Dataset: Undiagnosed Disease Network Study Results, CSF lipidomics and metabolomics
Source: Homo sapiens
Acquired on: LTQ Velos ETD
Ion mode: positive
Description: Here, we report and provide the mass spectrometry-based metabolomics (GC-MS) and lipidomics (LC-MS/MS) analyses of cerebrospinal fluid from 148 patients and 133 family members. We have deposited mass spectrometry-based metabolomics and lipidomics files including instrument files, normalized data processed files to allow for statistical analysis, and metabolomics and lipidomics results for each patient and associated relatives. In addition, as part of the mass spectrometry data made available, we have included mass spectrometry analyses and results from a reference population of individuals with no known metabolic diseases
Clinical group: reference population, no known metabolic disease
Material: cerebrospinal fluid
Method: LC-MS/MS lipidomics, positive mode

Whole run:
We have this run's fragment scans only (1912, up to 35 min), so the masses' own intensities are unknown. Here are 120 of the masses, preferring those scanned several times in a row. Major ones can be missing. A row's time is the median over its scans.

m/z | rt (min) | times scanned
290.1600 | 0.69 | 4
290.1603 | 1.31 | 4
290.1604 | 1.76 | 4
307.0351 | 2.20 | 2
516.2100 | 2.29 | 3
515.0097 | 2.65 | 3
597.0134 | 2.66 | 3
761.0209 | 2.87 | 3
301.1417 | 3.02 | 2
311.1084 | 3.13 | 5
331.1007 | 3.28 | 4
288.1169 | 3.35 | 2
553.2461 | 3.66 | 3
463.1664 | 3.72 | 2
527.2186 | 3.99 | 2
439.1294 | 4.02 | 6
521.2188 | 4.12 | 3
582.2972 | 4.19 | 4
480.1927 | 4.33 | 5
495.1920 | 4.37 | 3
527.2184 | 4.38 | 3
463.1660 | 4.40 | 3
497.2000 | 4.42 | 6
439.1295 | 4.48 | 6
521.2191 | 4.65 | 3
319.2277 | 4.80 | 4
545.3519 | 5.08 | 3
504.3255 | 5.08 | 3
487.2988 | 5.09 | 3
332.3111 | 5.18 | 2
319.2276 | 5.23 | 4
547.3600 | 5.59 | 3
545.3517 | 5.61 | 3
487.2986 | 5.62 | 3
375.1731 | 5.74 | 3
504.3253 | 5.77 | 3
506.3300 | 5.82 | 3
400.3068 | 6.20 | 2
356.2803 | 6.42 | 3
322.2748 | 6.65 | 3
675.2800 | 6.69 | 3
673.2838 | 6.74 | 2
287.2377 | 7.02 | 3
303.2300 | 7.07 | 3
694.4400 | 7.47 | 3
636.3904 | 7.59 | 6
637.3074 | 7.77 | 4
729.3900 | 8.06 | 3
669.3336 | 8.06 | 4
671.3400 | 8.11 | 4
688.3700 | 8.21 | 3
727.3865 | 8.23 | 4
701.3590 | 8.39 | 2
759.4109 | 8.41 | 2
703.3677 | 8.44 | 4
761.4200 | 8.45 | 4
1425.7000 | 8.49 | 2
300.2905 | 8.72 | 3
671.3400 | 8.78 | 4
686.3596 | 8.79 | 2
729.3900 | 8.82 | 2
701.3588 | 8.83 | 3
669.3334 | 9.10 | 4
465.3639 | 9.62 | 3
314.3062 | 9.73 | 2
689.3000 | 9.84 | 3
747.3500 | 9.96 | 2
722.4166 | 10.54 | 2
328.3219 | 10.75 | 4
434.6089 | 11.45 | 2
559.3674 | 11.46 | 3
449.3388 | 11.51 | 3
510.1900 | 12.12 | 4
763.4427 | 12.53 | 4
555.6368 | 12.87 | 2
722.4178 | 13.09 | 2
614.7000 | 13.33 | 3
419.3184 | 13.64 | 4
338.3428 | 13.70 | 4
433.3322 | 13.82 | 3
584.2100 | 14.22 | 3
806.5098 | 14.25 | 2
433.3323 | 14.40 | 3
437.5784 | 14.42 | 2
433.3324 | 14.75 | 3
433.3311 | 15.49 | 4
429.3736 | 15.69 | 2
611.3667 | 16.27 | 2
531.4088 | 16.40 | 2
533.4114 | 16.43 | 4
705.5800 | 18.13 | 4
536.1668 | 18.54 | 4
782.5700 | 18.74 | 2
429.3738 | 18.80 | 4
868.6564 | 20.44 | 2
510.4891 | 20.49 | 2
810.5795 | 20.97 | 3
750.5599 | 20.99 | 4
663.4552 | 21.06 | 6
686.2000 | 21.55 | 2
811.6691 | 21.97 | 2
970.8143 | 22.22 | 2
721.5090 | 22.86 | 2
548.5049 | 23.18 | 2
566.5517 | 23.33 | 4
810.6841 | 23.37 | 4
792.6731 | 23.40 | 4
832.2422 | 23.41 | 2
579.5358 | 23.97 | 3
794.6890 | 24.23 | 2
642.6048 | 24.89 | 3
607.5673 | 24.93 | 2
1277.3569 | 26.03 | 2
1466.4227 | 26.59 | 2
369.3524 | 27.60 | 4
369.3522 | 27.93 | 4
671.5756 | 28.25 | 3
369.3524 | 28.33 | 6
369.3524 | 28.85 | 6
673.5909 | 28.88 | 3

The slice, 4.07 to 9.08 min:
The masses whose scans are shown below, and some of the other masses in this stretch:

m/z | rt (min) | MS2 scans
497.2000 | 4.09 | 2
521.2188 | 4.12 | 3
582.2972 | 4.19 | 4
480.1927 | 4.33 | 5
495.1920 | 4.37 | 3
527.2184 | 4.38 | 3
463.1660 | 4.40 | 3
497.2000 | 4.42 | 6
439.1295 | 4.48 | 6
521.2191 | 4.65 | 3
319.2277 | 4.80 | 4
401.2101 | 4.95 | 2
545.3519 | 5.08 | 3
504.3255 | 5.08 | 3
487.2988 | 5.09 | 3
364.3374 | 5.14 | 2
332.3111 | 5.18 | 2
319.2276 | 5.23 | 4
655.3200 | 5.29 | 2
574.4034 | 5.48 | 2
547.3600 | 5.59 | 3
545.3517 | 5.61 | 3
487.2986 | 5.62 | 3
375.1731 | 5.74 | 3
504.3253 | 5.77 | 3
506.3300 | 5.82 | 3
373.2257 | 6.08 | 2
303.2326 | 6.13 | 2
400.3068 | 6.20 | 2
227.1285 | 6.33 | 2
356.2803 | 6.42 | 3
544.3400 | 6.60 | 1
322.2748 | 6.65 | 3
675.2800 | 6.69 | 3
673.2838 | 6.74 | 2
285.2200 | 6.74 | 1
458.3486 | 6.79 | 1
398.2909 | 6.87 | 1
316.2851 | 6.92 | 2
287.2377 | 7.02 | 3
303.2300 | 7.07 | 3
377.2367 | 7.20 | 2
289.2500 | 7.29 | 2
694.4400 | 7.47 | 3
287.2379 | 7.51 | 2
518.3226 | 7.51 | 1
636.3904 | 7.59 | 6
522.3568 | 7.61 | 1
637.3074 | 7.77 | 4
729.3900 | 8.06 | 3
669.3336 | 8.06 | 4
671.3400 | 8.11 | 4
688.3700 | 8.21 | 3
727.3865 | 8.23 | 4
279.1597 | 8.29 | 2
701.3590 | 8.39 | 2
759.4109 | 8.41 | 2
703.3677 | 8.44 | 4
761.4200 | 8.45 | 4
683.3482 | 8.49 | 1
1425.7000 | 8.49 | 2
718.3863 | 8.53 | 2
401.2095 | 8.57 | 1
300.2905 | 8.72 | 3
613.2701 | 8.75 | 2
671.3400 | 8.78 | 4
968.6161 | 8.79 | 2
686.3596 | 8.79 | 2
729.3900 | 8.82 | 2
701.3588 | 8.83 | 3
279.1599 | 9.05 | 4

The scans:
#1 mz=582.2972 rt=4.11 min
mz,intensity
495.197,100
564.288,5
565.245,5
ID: No confident formula. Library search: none.

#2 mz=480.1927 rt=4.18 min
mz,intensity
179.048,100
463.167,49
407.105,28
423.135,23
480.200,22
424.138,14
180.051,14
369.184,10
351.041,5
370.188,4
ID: Mass differences fit NH3 to 463.167. Ranked ion formulas (unconfirmed): C20H36NO8P2+ 0.21; C24H31N3NaO4S+ 0.19. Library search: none.

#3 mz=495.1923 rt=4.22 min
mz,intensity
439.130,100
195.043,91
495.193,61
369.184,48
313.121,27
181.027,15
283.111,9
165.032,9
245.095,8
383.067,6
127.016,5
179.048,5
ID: Mass differences fit C4H8 to 439.130. Ranked ion formulas (unconfirmed): C21H37O9P2+ 0.50. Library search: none.

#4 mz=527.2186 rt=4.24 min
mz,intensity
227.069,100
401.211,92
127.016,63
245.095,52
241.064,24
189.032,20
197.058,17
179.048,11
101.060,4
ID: Likely formula C22H40O10P2 ([M+H]+, ion C22H41O10P2+).
Possible structures for C22H40O10P2 [M+H]+ (probability):
COP(=O)(OC)OCC(CO)(CO)COP(=O)(OC)Oc1ccc(C(C)(C)C)cc1C(C)(C)C (in silico), p=14%
something else, p=86%
Peak formulas, by exact mass:
101.060: C5H9O2+
127.016: C2H8O4P+
179.048: C6H12O4P+
189.032: C7H10O4P+
197.058: C6H14O5P+
227.069: C7H16O6P+
241.064: C11H14O4P+
245.095: C11H18O4P+
401.211: C20H34O6P+

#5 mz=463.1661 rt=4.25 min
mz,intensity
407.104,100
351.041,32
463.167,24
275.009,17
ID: Mass differences fit C4H8 to 407.104. Ranked ion formulas (unconfirmed): C21H27N4O6S+ 0.10. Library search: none.

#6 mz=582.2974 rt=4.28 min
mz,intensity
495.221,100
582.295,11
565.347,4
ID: Tentative composition C35H40N3O5+.
Peak formulas, by exact mass:
495.221: C35H29NO2+•
582.295: C35H40N3O5+ precursor

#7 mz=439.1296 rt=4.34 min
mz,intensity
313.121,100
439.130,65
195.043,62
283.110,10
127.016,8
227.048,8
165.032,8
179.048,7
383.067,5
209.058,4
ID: Ranked ion formulas (unconfirmed): C24H24O6P+ 0.20. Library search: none.

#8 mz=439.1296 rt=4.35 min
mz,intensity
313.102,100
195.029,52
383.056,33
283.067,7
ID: Ranked ion formulas (unconfirmed): C18H23N4O7S+ 0.14. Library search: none.

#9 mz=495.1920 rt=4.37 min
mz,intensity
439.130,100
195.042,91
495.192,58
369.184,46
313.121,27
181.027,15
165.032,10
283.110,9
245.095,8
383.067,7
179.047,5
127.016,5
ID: Mass differences fit C4H8 to 439.130. Ranked ion formulas (unconfirmed): C21H37O9P2+ 0.61. If right, neutral C21H36O9P2, [M+H]+. Assuming C21H37O9P2+: fragments: 439.130 C17H29O9P2+, 383.067 C13H21O9P2+, 369.184 C19H30O5P+, 313.121 C15H22O5P+, 283.110 C14H20O4P+, 245.095 C11H18O4P+, 195.042 C6H12O5P+, 181.027 C5H10O5P+, 179.047 C6H12O4P+, 165.032 C5H10O4P+, 127.016 C2H8O4P+. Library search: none.

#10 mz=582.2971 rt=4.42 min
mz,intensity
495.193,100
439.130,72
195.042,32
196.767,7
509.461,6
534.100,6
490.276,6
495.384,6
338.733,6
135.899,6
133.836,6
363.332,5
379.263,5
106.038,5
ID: Ranked ion formulas (unconfirmed): C35H40N3O5+ 0.10. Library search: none.

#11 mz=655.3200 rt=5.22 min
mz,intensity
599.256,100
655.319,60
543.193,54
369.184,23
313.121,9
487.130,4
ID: Mass differences fit C4H8 to 599.256. Ranked ion formulas (unconfirmed): C40H48O6P+ 0.09. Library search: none.

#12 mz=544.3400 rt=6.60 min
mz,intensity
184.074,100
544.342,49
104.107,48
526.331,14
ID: LPC 20:4, C28H50NO7P, [M+H]+; lysophosphatidylcholine by its class-specific fragments.
Peak formulas, by exact mass:
104.107: C5H14NO+
184.074: C5H15NO4P+
526.331: C28H49NO6P+ (H2O lost)
544.342: C28H51NO7P+ precursor

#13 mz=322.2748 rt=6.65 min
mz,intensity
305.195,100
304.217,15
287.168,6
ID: The ion is C20H36NO2+. Much of the strong signal is not assigned to this ion.

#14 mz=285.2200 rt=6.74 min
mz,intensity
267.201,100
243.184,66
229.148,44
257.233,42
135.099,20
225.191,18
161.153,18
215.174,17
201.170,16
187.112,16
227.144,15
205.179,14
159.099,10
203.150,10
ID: No confident formula. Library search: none.

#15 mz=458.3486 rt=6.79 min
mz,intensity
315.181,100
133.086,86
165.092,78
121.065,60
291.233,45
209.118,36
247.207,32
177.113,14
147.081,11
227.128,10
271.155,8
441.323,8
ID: Likely formula C25H44O6 ([M+NH4]+, ion C25H48NO6+). Class: Benzene and substituted derivatives.
Possible structures for C25H44O6 [M+NH4]+ (probability):
CCCCCCC(C)(C)c1ccc(OCCOCCOCCOCCOCCO)cc1, p=43%
CCCCCCCCCc1ccc(OCCOCCOCCOCCOCCO)cc1, p=11%
CCCCCC(C)(CC)c1ccc(OCCOCCOCCOCCOCCO)cc1, p=4%
CCC(C)CCC(CC)c1ccc(OCCOCCOCCOCCOCCO)cc1, p=4%
something else, p=38%
Peak formulas, by exact mass:
121.065: C8H9O+
147.081: C10H11O+
165.092: C10H13O2+
209.118: C12H17O3+
227.128: C12H19O4+
247.207: C17H27O+
271.155: C14H23O5+
315.181: C16H27O6+
441.323: C25H45O6+ (NH3 lost)

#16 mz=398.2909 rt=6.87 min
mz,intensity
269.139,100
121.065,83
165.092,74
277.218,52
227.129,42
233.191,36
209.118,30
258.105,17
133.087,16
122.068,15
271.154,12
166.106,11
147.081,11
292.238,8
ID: The ion is C22H40NO5+.
Peak formulas, by exact mass:
121.065: C8H9O+
147.081: C10H11O+
165.092: C10H13O2+
209.118: C12H17O3+
227.129: C12H19O4+
233.191: C16H25O+
269.139: C14H21O5+
271.154: C14H23O5+
277.218: C18H29O2+

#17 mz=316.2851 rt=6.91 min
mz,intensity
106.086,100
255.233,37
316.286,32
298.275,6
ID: Likely N,N-bis(2-hydroxyethyl)tetradecanamide, CCCCCCCCCCCCCC(=O)N(CCO)CCO or a close isomer (C18H37NO3, [M+H]+). Class: Fatty Acyls.
Peak formulas, by exact mass:
106.086: C4H12NO2+
255.233: C16H31O2+ (C2H7NO lost)
298.275: C18H36NO2+ (H2O lost)
316.286: C18H38NO3+ precursor

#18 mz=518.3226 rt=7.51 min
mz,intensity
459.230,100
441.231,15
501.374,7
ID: The ion is C24H50NNaO7P+. This scan alone may not settle the call. Much of the strong signal is not assigned to this ion.

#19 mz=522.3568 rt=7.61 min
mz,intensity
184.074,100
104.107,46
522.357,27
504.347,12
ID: [M+H]+ of LPC 18:1, C26H52NO7P (rule-based lipid annotation).
Peak formulas, by exact mass:
104.107: C5H14NO+
184.074: C5H15NO4P+
504.347: C26H51NO6P+ (H2O lost)
522.357: C26H53NO7P+ precursor

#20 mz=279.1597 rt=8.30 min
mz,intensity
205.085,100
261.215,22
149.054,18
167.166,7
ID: Tentative composition C16H23O4+.

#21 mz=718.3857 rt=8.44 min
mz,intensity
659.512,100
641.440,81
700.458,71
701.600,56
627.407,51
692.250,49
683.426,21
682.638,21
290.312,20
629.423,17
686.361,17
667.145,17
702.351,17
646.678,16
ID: Tentative composition C35H62NO10P2+. This ion alone may not settle the call. Much of the strong signal is not assigned to this ion.

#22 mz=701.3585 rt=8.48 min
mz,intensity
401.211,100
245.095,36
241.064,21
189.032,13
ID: Tentative composition C35H59O10P2+.
Peak formulas, by exact mass:
189.032: C7H10O4P+
241.064: C11H14O4P+
245.095: C11H18O4P+
401.211: C20H34O6P+

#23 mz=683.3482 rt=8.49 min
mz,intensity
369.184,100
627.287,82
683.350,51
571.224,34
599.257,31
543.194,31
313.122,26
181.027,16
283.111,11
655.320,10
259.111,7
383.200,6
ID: Tentative composition C35H57O9P2+. This ion alone may not settle the call.
Peak formulas, by exact mass:
181.027: C5H10O5P+
259.111: C12H20O4P+
283.111: C14H20O4P+
383.200: C20H32O5P+
543.194: C25H37O9P2+
571.224: C27H41O9P2+
599.257: C29H45O9P2+ (C6H12 lost)
627.287: C31H49O9P2+ (C4H8 lost)
655.320: C33H53O9P2+ (C2H4 lost)
683.350: C35H57O9P2+ precursor

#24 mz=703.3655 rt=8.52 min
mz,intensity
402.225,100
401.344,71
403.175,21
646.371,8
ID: Tentative composition C35H59O10P2+. What was isolated is the M+2 isotope of that ion.

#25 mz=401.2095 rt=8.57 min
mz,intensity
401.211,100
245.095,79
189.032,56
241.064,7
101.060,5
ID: Fragments with one fitting formula: 101.060 C5H9O2+. Ranked ion formulas (unconfirmed): C20H34O6P+ 0.49. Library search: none.

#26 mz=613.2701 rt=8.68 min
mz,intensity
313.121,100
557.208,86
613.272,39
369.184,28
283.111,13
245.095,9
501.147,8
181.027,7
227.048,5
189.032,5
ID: Mass differences fit C4H8 to 557.208. Ranked ion formulas (unconfirmed): C30H47O9P2+ 0.17. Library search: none.

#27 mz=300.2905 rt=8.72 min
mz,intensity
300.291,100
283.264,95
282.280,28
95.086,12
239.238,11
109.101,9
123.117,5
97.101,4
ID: Likely Palmitoylethanolamide, CCCCCCCCCCCCCCCC(=O)NCCO or a close isomer (C18H37NO2, [M+H]+). Class: Organonitrogen compounds.
Peak formulas, by exact mass:
95.086: C7H11+
97.101: C7H13+
109.101: C8H13+
123.117: C9H15+
239.238: C16H31O+ (C2H7NO lost)
282.280: C18H36NO+ (H2O lost)
283.264: C18H35O2+ (NH3 lost)
300.291: C18H38NO2+ precursor

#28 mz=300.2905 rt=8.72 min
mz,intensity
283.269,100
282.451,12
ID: The ion is C18H38NO2+. This scan alone may not settle the call. Much of the strong signal is not assigned to this ion.

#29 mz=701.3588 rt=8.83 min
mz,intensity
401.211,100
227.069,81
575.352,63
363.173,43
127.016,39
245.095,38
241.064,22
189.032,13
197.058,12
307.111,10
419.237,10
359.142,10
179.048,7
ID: Tentative composition C35H59O10P2+.
Peak formulas, by exact mass:
127.016: C2H8O4P+
179.048: C6H12O4P+
189.032: C7H10O4P+
197.058: C6H14O5P+
227.069: C7H16O6P+
241.064: C11H14O4P+
245.095: C11H18O4P+
307.111: C16H20O4P+
401.211: C20H34O6P+
419.237: C24H36O4P+
575.352: C33H52O6P+

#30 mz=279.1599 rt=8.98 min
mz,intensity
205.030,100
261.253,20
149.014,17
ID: The ion is C16H23O4+. This scan alone may not settle the call. Much of the strong signal is not assigned to this ion.

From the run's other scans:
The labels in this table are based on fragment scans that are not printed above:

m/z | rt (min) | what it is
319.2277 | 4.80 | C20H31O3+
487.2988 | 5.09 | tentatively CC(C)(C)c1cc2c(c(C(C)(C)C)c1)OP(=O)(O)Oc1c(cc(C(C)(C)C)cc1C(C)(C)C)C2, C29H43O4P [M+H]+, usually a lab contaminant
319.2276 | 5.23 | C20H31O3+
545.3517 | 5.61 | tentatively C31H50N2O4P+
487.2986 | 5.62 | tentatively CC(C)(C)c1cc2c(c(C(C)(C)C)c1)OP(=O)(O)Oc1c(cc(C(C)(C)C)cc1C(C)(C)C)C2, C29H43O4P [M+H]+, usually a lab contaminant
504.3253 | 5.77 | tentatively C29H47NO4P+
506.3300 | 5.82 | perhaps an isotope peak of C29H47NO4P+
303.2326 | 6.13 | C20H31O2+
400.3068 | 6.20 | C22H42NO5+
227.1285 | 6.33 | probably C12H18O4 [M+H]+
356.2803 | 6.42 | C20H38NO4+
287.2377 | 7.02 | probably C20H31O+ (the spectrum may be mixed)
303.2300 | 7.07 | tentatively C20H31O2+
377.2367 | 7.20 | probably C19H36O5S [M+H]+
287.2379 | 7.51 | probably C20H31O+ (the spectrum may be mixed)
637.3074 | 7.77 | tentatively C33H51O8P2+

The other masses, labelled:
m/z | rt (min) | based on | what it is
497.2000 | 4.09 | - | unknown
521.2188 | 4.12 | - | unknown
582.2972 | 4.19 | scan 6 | tentatively C35H40N3O5+
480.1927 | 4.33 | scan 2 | unknown
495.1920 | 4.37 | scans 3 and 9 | unknown
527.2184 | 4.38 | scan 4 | probably C22H40O10P2 [M+H]+
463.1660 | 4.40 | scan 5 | unknown
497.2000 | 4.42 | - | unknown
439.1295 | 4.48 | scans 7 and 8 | unknown
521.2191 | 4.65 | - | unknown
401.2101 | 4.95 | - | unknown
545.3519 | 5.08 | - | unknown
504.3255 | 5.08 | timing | probably [M+NH4]+ of the molecule that gives 487.2988 (C29H43O4P), usually a lab contaminant
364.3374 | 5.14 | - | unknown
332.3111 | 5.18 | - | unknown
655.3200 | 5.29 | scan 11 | unknown
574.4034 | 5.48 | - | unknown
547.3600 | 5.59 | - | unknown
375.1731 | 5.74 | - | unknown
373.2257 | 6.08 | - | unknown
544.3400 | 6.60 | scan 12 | LPC 20:4, C28H50NO7P [M+H]+
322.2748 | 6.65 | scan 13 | probably C20H36NO2+ (the spectrum may be mixed)
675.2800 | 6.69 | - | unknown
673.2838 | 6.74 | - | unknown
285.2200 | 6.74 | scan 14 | unknown
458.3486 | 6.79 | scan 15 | probably C25H44O6 [M+NH4]+, in a PEG-type series, so probably a contaminant
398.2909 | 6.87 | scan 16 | C22H40NO5+
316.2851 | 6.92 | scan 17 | likely N,N-bis(2-hydroxyethyl)tetradecanamide or an isomer, C18H37NO3 [M+H]+, usually a lab contaminant
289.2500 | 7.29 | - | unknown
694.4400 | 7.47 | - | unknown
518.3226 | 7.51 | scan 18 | probably C24H50NNaO7P+ (the spectrum may be mixed)
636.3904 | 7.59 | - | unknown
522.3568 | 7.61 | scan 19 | LPC 18:1, C26H52NO7P [M+H]+
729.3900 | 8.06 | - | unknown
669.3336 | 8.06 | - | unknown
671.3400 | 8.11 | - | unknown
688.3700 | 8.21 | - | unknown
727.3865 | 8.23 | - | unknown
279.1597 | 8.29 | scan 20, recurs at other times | tentatively C16H23O4+ (perhaps background, or a peak's tail)
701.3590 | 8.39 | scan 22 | tentatively C35H59O10P2+
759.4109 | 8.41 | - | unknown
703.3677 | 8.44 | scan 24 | perhaps an isotope peak of C35H59O10P2+
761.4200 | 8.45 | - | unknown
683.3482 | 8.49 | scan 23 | tentatively C35H57O9P2+
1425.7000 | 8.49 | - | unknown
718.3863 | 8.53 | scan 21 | tentatively C35H62NO10P2+ (the spectrum may be mixed)
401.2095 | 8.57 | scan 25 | unknown
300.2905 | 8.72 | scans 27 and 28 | likely Palmitoylethanolamide or an isomer, C18H37NO2 [M+H]+
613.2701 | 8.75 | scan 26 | unknown
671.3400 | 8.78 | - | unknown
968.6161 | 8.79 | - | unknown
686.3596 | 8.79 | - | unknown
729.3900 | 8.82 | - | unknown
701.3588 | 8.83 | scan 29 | tentatively C35H59O10P2+
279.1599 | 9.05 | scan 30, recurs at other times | probably C16H23O4+ (the spectrum may be mixed) (perhaps background, or a peak's tail)

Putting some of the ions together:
- At 5.09 min, 2 masses probably come from one molecule, tentatively CC(C)(C)c1cc2c(c(C(C)(C)C)c1)OP(=O)(O)Oc1c(cc(C(C)(C)C)cc1C(C)(C)C)C2 (C29H43O4P), usually a lab contaminant: 487.2988 [M+H]+ and 504.3255 [M+NH4]+.